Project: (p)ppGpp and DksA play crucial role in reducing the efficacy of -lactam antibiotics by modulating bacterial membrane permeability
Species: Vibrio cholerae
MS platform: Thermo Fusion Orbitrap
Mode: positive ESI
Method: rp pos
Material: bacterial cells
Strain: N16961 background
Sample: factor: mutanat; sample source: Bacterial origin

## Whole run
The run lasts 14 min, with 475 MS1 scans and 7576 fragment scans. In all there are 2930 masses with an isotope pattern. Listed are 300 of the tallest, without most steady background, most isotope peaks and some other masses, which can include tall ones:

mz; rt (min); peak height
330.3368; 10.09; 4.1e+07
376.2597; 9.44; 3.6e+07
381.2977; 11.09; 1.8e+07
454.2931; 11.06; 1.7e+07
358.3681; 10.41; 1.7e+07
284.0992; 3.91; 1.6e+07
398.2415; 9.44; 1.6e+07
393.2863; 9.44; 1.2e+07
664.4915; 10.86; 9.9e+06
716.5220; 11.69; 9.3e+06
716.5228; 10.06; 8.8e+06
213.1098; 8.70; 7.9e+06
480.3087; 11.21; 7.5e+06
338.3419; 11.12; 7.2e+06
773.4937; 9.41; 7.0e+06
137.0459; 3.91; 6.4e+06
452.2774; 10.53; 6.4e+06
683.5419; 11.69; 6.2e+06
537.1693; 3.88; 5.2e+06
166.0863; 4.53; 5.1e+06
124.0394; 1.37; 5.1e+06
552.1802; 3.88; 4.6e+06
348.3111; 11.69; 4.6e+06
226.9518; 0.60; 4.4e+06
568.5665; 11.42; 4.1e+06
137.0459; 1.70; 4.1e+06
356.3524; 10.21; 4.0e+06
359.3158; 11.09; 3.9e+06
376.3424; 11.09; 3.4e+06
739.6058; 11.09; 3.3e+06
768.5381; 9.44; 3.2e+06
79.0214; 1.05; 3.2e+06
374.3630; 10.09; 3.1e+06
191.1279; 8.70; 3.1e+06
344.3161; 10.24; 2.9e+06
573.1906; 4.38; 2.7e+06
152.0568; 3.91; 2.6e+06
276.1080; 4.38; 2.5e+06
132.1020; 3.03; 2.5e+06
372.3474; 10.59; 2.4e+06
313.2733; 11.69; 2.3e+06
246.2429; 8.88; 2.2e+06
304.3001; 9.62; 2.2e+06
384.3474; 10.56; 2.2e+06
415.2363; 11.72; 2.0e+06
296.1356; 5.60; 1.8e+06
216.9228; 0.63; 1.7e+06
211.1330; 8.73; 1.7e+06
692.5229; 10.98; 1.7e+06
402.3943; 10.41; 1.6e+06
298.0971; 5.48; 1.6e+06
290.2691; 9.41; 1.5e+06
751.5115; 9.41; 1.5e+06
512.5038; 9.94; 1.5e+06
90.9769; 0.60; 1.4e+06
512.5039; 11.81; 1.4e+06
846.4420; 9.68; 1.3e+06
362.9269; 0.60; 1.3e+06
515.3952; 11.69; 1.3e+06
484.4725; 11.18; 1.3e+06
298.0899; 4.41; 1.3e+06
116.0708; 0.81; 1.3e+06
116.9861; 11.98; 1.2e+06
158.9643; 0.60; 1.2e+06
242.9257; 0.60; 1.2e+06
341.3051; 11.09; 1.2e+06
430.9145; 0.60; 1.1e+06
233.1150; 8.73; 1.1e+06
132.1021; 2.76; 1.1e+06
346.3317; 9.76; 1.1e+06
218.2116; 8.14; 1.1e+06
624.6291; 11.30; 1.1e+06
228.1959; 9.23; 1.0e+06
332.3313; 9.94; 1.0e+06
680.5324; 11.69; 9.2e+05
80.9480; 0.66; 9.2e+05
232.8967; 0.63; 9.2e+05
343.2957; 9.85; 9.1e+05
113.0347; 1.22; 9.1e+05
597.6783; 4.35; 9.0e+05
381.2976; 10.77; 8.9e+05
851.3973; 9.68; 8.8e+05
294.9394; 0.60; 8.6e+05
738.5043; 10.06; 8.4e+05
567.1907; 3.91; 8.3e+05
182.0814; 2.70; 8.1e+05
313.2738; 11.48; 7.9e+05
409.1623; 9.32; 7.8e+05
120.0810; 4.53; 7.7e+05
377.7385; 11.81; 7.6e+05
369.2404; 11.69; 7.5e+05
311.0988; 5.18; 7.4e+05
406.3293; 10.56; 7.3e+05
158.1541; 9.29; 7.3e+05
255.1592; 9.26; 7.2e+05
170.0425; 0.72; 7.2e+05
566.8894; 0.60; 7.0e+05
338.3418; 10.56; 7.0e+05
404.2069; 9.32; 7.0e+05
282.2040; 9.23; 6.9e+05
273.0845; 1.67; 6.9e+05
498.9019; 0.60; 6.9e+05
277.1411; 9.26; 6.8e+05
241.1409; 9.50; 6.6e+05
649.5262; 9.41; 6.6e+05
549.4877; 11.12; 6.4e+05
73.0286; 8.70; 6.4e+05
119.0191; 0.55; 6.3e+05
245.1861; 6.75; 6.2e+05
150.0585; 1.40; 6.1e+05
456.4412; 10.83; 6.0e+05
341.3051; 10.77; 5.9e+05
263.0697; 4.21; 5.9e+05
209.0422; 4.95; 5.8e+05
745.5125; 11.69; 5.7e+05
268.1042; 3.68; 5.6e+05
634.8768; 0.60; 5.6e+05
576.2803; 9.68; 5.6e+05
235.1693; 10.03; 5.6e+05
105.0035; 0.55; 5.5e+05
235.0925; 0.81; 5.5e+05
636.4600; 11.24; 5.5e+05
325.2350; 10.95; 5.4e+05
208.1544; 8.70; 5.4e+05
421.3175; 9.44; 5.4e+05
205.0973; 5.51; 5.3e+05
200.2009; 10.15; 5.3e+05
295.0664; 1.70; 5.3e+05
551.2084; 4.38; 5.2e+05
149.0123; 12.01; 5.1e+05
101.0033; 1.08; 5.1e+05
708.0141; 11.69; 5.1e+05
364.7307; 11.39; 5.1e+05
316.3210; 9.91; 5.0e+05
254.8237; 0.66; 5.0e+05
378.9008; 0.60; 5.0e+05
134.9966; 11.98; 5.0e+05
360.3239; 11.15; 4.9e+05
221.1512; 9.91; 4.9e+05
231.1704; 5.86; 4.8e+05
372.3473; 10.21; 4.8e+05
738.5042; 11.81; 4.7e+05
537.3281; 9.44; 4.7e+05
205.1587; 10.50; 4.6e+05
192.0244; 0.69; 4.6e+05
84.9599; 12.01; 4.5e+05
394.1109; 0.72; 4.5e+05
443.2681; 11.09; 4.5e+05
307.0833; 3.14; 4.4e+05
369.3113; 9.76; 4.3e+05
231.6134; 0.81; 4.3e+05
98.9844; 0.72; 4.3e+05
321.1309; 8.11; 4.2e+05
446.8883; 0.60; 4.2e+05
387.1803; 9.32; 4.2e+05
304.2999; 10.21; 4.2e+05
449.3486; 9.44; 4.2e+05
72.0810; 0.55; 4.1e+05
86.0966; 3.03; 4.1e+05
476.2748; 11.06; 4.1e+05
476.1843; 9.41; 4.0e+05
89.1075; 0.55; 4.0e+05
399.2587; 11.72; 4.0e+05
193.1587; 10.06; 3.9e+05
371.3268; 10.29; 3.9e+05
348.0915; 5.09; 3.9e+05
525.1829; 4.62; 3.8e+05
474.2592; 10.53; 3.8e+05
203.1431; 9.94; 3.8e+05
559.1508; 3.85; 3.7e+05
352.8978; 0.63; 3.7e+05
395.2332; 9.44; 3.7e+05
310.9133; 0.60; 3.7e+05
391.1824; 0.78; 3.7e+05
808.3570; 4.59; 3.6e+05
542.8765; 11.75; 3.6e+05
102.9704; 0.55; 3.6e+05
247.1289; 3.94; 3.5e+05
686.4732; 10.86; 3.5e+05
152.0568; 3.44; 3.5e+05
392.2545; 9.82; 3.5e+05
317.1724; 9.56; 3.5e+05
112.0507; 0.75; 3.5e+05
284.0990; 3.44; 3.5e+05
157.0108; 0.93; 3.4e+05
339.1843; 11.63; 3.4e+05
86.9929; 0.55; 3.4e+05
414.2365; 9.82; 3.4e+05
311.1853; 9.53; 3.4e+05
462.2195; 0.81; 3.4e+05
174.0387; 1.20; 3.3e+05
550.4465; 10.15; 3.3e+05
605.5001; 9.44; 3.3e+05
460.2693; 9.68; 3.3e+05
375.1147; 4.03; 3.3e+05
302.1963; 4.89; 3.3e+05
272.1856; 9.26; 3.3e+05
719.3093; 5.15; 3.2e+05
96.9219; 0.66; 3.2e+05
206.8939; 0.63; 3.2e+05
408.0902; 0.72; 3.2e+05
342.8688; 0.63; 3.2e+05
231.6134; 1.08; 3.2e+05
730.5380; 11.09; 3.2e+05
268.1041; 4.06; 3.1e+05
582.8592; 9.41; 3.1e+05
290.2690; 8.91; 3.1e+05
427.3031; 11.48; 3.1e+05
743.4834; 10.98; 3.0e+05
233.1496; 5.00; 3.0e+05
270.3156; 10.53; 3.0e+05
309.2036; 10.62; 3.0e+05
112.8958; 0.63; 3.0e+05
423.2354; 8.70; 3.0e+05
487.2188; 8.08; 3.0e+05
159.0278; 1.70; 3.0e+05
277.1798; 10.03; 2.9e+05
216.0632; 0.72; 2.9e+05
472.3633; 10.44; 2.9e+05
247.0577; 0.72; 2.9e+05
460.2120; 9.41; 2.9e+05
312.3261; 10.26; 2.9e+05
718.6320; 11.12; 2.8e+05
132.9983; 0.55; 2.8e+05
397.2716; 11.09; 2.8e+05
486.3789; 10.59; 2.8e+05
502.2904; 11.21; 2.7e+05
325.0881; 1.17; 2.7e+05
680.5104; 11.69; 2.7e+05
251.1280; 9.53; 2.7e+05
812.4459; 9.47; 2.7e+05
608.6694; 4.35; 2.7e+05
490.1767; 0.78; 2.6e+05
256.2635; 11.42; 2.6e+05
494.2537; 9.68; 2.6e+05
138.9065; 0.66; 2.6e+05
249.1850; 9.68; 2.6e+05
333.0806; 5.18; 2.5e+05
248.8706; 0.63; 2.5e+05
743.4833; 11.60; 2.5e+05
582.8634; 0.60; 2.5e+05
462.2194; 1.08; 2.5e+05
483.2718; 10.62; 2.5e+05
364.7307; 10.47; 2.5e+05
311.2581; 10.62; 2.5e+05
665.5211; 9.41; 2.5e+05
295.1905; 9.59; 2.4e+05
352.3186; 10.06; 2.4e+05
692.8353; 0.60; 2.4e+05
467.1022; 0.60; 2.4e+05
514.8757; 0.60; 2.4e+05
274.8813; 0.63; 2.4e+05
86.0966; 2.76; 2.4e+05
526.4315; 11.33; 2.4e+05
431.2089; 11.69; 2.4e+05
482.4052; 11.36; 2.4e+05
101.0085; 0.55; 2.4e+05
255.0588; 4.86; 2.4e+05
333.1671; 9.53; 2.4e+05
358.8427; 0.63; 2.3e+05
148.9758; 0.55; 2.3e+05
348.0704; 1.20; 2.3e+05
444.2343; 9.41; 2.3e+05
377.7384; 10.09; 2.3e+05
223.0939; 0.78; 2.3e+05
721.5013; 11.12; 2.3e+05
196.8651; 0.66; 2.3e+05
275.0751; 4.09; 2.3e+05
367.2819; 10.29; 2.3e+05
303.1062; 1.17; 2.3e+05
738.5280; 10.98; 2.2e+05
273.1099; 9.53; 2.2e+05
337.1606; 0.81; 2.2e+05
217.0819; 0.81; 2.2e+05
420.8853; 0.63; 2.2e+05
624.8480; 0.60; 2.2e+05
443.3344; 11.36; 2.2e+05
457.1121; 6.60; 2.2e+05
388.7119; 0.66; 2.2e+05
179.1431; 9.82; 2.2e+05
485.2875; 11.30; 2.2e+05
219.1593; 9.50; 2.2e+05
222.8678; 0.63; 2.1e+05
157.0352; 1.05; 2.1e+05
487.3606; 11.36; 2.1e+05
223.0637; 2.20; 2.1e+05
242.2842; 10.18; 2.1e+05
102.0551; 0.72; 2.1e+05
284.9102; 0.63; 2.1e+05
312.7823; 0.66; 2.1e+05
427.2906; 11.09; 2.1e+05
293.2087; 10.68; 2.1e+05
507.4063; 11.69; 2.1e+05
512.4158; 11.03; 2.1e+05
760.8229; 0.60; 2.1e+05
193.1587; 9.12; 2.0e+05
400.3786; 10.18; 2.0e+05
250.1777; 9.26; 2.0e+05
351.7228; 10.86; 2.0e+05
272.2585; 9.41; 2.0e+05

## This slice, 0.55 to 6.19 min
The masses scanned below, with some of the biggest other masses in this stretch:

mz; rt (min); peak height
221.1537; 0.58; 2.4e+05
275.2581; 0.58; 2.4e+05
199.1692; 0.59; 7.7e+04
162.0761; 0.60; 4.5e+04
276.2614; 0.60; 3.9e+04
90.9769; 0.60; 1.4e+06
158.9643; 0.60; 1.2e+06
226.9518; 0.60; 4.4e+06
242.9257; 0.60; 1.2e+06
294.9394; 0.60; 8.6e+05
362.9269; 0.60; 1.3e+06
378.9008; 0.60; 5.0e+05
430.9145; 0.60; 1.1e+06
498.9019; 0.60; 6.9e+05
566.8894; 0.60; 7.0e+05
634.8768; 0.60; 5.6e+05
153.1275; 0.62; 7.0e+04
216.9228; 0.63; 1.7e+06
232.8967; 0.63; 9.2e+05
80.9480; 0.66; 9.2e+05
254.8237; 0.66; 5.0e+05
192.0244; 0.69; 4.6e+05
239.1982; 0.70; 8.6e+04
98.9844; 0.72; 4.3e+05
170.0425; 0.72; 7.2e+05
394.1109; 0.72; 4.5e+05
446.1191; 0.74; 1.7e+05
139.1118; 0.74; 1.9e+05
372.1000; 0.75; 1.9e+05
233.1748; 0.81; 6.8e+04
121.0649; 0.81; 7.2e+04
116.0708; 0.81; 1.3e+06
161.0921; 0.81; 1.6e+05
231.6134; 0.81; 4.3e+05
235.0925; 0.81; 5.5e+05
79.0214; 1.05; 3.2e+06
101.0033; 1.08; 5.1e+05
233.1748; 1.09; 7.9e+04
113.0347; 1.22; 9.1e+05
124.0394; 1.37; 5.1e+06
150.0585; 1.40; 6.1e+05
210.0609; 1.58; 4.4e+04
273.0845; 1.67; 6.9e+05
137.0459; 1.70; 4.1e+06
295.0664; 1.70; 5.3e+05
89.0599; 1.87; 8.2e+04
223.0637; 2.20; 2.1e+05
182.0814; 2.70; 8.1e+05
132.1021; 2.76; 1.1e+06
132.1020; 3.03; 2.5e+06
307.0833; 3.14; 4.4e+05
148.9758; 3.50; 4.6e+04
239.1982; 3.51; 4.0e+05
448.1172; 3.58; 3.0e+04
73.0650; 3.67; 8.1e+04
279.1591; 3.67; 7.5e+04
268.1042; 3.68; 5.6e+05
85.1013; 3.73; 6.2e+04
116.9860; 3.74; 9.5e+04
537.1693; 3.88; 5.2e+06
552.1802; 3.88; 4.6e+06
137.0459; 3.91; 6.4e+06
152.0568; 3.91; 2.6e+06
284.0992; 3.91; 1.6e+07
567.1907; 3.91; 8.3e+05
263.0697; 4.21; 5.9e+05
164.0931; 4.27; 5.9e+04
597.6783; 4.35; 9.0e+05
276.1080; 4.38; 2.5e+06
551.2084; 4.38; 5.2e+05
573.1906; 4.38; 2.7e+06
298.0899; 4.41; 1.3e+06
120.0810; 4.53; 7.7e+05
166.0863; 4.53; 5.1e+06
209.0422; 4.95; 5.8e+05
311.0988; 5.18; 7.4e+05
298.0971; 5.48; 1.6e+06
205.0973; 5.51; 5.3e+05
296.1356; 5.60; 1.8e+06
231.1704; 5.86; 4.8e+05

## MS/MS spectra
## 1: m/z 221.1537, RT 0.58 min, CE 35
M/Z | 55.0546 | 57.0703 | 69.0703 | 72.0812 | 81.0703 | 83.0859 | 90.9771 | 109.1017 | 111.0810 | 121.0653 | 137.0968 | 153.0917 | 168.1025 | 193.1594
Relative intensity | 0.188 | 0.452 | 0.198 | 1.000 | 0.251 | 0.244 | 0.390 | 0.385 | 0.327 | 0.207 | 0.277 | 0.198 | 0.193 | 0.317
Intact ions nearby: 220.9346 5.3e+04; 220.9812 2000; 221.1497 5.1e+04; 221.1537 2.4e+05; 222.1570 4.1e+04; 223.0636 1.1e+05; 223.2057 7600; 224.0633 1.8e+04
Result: Composition C14H21O2+; not identified further.
Peak formulas, by exact mass:
55.0546 C4H7+ loss of C10H14O2
57.0703 C4H9+ loss of C10H12O2
69.0703 C5H9+ loss of C9H12O2
81.0703 C6H9+ loss of C8H12O2
83.0859 C6H11+ loss of C8H10O2
109.1017 C8H13+ loss of C6H8O2
111.0810 C7H11O+ loss of C7H10O
121.0653 C8H9O+ loss of C6H12O
137.0968 C9H13O+ loss of C5H8O
153.0917 C9H13O2+ loss of C5H8
193.1594 C13H21O+ loss of CO

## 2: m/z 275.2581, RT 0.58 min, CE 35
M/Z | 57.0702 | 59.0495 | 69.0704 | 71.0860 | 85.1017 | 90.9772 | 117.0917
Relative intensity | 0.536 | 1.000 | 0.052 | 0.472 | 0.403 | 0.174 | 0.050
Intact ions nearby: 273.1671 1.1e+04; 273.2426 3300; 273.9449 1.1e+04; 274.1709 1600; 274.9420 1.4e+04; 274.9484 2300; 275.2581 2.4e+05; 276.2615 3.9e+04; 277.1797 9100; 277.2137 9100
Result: Ion C16H35O3+, likely [M+H]+ of C16H34O3; structure open.
Peak formulas, by exact mass:
57.0702 C4H9+
59.0495 C3H7O+
69.0704 C5H9+
71.0860 C5H11+
85.1017 C6H13+ loss of C10H22O3
117.0917 C6H13O2+ loss of C10H22O
Possible structures for C16H34O3 [M+H]+ (probability):
1-(1-decoxypropan-2-yloxy)propan-2-ol, CCCCCCCCCCOCC(C)OCC(C)O 0.11
CC(C)CCCC(C)CCOCC(C)OCC(C)O (in silico) 0.08
none of these 0.81

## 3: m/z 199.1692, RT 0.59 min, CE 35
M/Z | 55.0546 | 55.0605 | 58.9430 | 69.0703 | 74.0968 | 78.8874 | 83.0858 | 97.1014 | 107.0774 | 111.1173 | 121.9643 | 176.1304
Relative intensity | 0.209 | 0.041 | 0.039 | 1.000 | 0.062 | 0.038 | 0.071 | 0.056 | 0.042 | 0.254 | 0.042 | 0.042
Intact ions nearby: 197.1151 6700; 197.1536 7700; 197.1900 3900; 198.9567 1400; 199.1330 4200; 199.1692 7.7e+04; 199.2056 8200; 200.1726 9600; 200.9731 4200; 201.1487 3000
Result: Ion C12H23O2+, likely [M+H]+ of C12H22O2; structure open.
Peak formulas, by exact mass:
55.0546 C4H7+ loss of C8H16O2
69.0703 C5H9+ loss of C7H14O2
83.0858 C6H11+ loss of C6H12O2
97.1014 C7H13+ loss of C5H10O2
111.1173 C8H15+ loss of C4H8O2

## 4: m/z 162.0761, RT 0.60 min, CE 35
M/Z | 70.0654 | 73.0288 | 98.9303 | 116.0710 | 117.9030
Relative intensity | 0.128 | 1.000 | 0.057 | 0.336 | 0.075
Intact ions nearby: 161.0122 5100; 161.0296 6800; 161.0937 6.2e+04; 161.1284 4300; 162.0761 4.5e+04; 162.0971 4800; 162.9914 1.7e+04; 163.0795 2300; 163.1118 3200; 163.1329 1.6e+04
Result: Composition C6H12NO4+; not identified further.
Peak formulas, by exact mass:
70.0654 C4H8N+ loss of C2H4O4
73.0288 C3H5O2+ loss of C3H7NO2
116.0710 C5H10NO2+ loss of CH2O2

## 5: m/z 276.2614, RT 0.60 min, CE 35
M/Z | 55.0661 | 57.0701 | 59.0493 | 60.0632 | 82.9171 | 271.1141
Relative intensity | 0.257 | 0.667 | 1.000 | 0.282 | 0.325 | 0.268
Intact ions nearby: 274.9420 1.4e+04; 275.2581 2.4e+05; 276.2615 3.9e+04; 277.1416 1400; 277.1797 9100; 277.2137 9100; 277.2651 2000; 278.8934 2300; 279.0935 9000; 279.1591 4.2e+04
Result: Ion C16H35O3+, likely [M+H]+ of C16H34O3; structure open. What was isolated is the M+1 isotope of that ion.

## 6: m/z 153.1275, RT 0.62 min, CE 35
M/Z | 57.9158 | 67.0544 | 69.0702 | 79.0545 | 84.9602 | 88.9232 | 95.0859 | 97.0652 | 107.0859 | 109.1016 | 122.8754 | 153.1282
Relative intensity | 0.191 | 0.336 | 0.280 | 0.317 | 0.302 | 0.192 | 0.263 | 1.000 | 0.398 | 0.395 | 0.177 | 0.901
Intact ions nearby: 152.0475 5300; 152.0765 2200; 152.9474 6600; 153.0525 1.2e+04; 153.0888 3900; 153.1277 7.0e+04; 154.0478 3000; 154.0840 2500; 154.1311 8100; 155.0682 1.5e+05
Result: Composition C10H17O+; not identified further.
Peak formulas, by exact mass:
67.0544 C5H7+ loss of C5H10O
69.0702 C5H9+ loss of C5H8O
79.0545 C6H7+ loss of C4H10O
95.0859 C7H11+ loss of C3H6O
97.0652 C6H9O+ loss of C4H8
107.0859 C8H11+ loss of C2H6O
109.1016 C8H13+ loss of C2H4O
153.1282 precursor

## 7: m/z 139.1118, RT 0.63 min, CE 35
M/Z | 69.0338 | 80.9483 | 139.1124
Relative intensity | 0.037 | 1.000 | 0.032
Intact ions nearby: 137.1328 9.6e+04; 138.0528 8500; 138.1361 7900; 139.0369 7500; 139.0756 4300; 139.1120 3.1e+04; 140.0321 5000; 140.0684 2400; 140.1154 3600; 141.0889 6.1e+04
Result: Tentative composition C9H15O+. Much of the strong signal is not assigned to this ion.

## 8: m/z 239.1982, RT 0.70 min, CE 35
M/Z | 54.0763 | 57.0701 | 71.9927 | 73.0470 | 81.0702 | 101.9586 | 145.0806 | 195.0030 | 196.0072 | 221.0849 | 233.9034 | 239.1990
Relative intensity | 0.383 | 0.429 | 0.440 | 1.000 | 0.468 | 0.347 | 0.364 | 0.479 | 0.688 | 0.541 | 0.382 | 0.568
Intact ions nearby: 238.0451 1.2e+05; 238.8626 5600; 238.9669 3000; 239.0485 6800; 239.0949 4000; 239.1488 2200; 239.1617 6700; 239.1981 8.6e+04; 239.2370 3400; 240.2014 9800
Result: Reads as siloxane background ion. This scan alone may not settle the call.

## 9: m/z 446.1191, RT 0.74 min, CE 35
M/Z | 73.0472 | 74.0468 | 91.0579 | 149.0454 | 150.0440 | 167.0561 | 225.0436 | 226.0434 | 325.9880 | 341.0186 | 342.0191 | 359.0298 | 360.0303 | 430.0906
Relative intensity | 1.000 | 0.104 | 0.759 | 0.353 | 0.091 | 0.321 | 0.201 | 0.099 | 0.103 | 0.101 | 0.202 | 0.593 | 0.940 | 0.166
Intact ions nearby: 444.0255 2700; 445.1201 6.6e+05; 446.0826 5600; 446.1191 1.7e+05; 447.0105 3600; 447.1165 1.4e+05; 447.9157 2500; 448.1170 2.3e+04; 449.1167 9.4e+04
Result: Reads as siloxane background ion.

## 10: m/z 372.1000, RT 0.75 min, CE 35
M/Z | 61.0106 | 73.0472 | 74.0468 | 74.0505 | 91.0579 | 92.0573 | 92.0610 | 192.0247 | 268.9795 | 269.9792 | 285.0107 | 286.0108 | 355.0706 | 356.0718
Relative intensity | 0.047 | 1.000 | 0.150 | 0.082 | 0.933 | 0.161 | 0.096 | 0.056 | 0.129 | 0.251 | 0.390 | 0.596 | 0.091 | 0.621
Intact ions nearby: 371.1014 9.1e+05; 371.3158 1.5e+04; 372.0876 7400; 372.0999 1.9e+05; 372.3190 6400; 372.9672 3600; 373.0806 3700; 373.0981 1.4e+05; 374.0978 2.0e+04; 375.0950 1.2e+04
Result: Reads as metal adduct ion. This scan alone may not settle the call.

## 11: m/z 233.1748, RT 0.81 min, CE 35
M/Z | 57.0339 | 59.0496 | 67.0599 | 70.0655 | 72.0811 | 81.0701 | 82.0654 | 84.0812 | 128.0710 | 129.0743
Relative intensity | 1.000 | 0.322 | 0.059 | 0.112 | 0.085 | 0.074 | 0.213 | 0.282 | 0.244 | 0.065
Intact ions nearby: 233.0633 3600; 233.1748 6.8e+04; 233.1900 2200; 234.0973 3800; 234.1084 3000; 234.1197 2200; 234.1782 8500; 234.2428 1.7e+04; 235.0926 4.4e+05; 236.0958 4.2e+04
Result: By mass alone: 84.0812 C5H10N+, 82.0654 C5H8N+, 72.0811 C4H10N+, 70.0655 C4H8N+, 59.0496 C3H7O+, 57.0339 C3H5O+. Possible markers: 84.0812 (lysine or pipecolate immonium). No formula scored well. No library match.

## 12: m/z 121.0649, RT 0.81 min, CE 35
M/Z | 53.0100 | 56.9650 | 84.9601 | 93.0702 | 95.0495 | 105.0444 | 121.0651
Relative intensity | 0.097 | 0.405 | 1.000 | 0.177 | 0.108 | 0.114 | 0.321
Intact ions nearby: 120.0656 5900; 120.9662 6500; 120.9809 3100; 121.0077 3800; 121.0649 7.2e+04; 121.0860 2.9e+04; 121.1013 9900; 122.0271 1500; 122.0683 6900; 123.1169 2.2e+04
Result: Tentative composition C8H9O+. The call may need more than this one scan. Much of the strong signal is not assigned to this ion.

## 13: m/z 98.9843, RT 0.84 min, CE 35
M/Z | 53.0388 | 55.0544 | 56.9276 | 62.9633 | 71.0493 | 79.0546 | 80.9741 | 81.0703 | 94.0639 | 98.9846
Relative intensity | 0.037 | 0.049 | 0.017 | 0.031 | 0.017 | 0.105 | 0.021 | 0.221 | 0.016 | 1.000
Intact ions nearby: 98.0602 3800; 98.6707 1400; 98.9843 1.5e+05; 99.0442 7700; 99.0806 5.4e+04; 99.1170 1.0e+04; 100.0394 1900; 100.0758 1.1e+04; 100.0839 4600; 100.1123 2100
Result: Losses from the precursor: 2 H2O to 62.9633. No formula scored well. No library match.

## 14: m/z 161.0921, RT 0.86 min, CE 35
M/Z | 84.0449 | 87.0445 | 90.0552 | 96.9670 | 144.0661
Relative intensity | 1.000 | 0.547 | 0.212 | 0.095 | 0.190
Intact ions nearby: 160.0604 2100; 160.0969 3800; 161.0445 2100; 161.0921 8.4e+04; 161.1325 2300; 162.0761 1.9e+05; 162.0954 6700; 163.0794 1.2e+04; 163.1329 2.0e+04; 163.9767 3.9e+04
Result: Composition C6H13N2O3+; not identified further.
Peak formulas, by exact mass:
84.0449 C4H6NO+ loss of C2H7NO2
87.0445 C4H7O2+ loss of C2H6N2O
90.0552 C3H8NO2+ loss of C3H5NO
144.0661 C6H10NO3+ loss of NH3

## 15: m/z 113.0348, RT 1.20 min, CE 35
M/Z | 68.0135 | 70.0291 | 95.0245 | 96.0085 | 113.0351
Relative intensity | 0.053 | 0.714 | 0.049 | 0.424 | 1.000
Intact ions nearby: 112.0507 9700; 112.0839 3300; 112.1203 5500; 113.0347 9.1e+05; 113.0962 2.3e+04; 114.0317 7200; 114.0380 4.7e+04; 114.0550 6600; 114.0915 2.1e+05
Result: Composition C4H5N2O2+; not identified further. Class: Diazines.
Peak formulas, by exact mass:
68.0135 C3H2NO+ loss of CH3NO
70.0291 C3H4NO+ loss of HNCO
95.0245 C4H3N2O+ loss of H2O
96.0085 C4H2NO2+ loss of NH3
113.0351 precursor

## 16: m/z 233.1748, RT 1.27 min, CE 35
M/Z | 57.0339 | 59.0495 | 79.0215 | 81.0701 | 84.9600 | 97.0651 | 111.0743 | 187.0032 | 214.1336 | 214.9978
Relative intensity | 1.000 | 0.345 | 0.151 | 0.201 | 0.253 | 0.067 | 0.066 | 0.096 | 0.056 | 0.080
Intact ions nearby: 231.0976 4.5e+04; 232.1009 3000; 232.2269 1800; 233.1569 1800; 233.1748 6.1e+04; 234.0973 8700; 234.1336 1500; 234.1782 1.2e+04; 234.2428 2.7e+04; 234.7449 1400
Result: Tentative composition C12H25O4+.
Peak formulas, by exact mass:
57.0339 C3H5O+ loss of C9H20O3
59.0495 C3H7O+ loss of C9H18O3
81.0701 C6H9+
97.0651 C6H9O+

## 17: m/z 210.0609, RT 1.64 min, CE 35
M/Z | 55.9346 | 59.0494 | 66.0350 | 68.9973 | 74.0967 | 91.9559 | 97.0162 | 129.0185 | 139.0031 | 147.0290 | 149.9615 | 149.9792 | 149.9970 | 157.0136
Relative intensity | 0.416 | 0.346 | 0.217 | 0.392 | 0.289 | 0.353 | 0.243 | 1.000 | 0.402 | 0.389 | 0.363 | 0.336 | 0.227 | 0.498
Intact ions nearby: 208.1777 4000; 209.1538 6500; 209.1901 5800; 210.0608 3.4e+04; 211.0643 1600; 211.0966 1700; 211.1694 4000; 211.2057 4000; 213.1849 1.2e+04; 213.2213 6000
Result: Composition C6H12NO7+; not identified further. Class: Carboxylic acids and derivatives.
Peak formulas, by exact mass:
59.0494 C3H7O+ loss of C3H5NO6
68.9973 C3HO2+
129.0185 C5H5O4+
147.0290 C5H7O5+ loss of CH5NO2
157.0136 C6H5O5+ loss of 2 H2O + NH3

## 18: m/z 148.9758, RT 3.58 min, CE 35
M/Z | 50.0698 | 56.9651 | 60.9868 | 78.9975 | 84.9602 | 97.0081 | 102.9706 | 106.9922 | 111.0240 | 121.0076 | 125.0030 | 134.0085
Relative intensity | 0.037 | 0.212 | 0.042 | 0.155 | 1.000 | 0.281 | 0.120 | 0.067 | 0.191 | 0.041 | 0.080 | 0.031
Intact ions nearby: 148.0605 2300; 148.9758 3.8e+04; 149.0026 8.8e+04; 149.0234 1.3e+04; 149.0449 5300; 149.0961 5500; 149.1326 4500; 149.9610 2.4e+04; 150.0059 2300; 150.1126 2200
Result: Losses from the precursor: CH2O2 + H2O to 84.9602. No formula scored well. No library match. The spectrum may be mixed.

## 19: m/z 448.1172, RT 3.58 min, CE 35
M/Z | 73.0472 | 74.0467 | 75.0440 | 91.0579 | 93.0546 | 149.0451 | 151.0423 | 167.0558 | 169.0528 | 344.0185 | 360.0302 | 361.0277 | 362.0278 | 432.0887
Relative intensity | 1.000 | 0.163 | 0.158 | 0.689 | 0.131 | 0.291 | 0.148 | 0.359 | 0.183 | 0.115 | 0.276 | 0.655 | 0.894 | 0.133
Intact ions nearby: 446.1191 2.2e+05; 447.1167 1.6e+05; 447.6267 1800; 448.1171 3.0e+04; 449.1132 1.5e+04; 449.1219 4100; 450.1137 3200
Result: Reads as metal adduct ion.

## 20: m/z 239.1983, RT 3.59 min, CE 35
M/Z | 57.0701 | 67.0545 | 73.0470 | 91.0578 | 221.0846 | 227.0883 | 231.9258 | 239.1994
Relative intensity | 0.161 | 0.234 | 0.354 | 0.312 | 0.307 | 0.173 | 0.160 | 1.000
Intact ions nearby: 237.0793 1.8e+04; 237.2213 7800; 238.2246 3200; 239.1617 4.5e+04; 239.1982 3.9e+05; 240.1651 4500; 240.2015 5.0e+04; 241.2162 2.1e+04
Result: Reads as siloxane background ion.

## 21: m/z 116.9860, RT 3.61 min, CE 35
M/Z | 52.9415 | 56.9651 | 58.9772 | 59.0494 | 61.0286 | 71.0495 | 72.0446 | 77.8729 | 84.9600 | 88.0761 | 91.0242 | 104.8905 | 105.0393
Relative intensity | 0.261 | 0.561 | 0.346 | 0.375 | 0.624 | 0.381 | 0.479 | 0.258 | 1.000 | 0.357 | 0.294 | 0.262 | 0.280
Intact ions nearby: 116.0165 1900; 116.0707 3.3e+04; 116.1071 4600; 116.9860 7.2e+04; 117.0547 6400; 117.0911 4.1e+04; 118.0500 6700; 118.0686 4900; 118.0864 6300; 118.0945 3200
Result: Reads as inorganic or metal-containing ion. This scan alone may not settle the call.

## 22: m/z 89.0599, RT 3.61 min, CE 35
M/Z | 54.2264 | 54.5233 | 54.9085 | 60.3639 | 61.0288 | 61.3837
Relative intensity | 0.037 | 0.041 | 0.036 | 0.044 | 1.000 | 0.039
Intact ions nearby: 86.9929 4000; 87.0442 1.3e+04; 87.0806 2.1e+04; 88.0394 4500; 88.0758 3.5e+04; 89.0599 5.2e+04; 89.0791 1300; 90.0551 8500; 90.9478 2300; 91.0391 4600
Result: Ion C4H9O2+, likely [M+H]+ of C4H8O2; structure open. This scan alone may not settle the call.
Peak formulas, by exact mass:
61.0288 C2H5O2+ loss of C2H4
Possible structures for C4H8O2 [M+H]+ (probability):
Ethyl acetate, CCOC(C)=O 0.45
Isopropyl formate, CC(C)OC=O 0.10
none of these 0.45

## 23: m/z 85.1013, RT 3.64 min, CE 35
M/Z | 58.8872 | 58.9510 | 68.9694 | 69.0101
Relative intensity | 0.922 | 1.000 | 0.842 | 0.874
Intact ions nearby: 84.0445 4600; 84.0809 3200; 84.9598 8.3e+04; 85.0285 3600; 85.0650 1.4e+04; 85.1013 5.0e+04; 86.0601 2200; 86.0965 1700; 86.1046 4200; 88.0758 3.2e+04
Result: Tentative composition C6H13+. Much of the strong signal is not assigned to this ion. The spectrum may be mixed.

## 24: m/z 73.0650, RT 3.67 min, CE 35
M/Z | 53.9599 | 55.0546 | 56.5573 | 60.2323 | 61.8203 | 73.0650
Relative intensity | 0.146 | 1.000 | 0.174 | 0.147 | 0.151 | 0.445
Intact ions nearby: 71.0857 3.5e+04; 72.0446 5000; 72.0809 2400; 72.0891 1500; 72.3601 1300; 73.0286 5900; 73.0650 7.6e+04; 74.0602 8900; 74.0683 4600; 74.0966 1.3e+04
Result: Composition C4H9O+; not identified further.
Peak formulas, by exact mass:
55.0546 C4H7+ loss of H2O
73.0650 precursor
Possible structures for C4H8O [M+H]+ (probability):
2-methylpropanal, CC(C)C=O 0.14
Butanone, CCC(C)=O 0.08
Butanal, CCCC=O 0.03
none of these 0.75

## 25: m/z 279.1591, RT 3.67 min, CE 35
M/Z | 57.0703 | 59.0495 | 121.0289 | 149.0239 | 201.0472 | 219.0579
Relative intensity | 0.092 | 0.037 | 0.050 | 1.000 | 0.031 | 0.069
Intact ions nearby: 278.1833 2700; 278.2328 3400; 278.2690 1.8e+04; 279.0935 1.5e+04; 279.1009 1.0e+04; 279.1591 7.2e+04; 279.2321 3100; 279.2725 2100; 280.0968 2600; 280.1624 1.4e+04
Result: [M+H]+ of C16H22O4; probably Dibutyl phthalate, CCCCOC(=O)c1ccccc1C(=O)OCCCC or a near isomer. Class: Benzene and substituted derivatives.
Peak formulas, by exact mass:
57.0703 C4H9+
121.0289 C7H5O2+ loss of C9H18O2
149.0239 C8H5O3+ loss of C8H18O

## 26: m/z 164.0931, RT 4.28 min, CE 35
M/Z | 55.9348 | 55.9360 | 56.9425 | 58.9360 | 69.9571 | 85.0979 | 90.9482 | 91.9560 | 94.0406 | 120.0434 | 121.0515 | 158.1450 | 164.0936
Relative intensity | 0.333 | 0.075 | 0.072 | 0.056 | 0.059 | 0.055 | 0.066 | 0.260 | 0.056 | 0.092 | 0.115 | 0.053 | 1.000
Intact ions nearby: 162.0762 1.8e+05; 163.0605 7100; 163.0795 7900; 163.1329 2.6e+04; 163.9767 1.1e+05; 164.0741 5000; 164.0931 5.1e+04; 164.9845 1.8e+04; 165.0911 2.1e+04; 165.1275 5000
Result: Tentative composition C7H10N5+. The spectrum may be mixed.

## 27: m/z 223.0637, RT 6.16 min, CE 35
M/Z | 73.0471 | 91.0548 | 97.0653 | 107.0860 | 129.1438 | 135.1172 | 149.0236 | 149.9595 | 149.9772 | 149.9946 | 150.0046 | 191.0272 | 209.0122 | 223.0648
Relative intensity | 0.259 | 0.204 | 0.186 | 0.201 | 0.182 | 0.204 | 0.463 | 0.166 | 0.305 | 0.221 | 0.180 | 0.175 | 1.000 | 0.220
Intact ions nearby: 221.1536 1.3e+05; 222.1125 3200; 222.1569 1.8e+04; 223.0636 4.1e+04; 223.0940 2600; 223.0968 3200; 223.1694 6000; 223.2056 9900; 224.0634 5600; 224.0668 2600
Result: By mass alone: 107.0860 C8H11+, 97.0653 C6H9O+, 91.0548 C7H7+. Possible markers: 91.0548 (benzyl or tropylium). No formula scored well. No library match.

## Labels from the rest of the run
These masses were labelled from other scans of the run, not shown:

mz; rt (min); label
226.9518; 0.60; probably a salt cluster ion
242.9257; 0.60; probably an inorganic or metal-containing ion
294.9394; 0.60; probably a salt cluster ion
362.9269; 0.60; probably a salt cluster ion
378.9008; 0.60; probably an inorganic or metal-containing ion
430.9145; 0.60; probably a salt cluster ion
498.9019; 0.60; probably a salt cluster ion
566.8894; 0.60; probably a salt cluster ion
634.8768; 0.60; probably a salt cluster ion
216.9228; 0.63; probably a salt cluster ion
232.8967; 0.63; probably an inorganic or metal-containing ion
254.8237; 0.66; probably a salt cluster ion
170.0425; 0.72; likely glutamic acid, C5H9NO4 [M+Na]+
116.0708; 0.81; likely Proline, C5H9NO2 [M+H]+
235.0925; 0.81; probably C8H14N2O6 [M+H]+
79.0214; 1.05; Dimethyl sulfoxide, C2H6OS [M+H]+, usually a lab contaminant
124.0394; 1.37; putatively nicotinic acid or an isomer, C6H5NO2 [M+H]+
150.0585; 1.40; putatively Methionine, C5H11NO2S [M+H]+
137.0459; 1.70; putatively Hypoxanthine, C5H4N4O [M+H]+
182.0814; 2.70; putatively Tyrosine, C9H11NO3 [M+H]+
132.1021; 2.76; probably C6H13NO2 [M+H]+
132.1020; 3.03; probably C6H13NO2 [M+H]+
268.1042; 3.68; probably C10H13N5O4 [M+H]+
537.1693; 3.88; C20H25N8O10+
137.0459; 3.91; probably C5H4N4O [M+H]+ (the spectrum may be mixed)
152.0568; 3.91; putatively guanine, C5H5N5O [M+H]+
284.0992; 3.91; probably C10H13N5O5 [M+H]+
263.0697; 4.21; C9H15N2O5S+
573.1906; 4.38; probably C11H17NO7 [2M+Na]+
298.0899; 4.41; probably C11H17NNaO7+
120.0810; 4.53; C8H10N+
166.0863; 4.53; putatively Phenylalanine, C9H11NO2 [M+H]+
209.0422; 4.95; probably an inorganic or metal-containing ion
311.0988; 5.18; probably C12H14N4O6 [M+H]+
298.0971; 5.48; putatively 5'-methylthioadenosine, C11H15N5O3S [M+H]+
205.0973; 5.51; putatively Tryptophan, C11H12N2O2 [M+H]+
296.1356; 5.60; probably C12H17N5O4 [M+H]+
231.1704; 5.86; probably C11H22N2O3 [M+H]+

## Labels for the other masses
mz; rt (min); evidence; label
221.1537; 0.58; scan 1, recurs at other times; C14H21O2+ (perhaps background, or a peak's tail)
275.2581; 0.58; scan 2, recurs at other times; probably C16H34O3 [M+H]+ (perhaps background, or a peak's tail)
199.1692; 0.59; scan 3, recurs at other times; probably C12H22O2 [M+H]+ (perhaps background, or a peak's tail)
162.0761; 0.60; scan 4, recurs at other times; C6H12NO4+ (perhaps background, or a peak's tail)
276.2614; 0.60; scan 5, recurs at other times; perhaps an isotope peak of C16H35O3+ (perhaps background, or a peak's tail)
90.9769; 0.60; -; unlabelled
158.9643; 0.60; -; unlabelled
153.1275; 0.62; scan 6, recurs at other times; C10H17O+ (perhaps background, or a peak's tail)
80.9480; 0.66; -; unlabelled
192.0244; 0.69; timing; probably [M+2Na-H]+ of the molecule that gives 170.0425 (likely glutamic acid)
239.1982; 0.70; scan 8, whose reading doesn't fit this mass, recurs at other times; unlabelled (perhaps background, or a peak's tail)
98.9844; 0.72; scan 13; unlabelled
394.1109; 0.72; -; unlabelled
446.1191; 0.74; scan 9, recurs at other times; probably a siloxane background ion (perhaps background, or a peak's tail)
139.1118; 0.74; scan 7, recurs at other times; tentatively C9H15O+ (the spectrum may be mixed) (perhaps background, or a peak's tail)
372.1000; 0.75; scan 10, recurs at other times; probably a metal adduct ion (perhaps background, or a peak's tail)
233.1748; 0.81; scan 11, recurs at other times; unlabelled (perhaps background, or a peak's tail)
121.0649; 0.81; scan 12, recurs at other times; tentatively C8H9O+ (the spectrum may be mixed) (perhaps background, or a peak's tail)
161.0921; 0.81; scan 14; C6H13N2O3+
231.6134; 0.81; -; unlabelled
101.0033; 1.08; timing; probably [M+Na]+ of the molecule that gives 79.0214 (Dimethyl sulfoxide), usually a lab contaminant
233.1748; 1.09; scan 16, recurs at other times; tentatively C12H25O4+ (perhaps background, or a peak's tail)
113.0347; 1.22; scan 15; C4H5N2O2+
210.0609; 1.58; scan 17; C6H12NO7+
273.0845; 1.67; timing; probably [2M+H]+ of the molecule that gives 137.0459 (putatively Hypoxanthine)
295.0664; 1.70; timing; probably [2M+Na]+ of the molecule that gives 137.0459 (putatively Hypoxanthine)
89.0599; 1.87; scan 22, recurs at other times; probably C4H8O2 [M+H]+ (perhaps background, or a peak's tail)
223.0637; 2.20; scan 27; unlabelled
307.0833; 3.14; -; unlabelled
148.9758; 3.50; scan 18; unlabelled
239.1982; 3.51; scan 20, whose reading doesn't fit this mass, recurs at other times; unlabelled (perhaps background, or a peak's tail)
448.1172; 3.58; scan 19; probably a metal adduct ion
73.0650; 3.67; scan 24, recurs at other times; C4H9O+ (perhaps background, or a peak's tail)
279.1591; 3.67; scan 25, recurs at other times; likely Dibutyl phthalate or an isomer, C16H22O4 [M+H]+, usually a lab contaminant (perhaps background, or a peak's tail)
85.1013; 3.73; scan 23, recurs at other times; tentatively C6H13+ (the spectrum may be mixed) (perhaps background, or a peak's tail)
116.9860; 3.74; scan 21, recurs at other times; probably an inorganic or metal-containing ion (perhaps background, or a peak's tail)
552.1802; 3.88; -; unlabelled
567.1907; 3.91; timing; probably [2M+H]+ of the molecule that gives 284.0992 (C10H13N5O5)
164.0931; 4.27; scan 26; tentatively C7H10N5+ (the spectrum may be mixed)
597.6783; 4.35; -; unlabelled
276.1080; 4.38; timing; probably [M+H]+ of the molecule that gives 573.1906 (C11H17NO7)
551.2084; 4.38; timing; probably [2M+H]+ of the molecule that gives 573.1906 (C11H17NO7)

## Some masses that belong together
- At 0.72 min, 2 masses probably come from one molecule, likely glutamic acid (C5H9NO4): 170.0425 [M+Na]+ and 192.0244 [M+2Na-H]+.
- At 1.05 min, 2 masses probably come from one molecule, Dimethyl sulfoxide (C2H6OS), usually a lab contaminant: 79.0214 [M+H]+ and 101.0033 [M+Na]+.
- At 1.70 min, 3 masses probably come from one molecule, putatively Hypoxanthine (C5H4N4O): 137.0459 [M+H]+, 273.0845 [2M+H]+ and 295.0664 [2M+Na]+.
- At 3.91 min, 2 masses probably come from one molecule, C10H13N5O5: 284.0992 [M+H]+ and 567.1907 [2M+H]+.
- At 4.38 min, 3 masses probably come from one molecule, C11H17NO7: 573.1906 [2M+Na]+, 276.1080 [M+H]+ and 551.2084 [2M+H]+.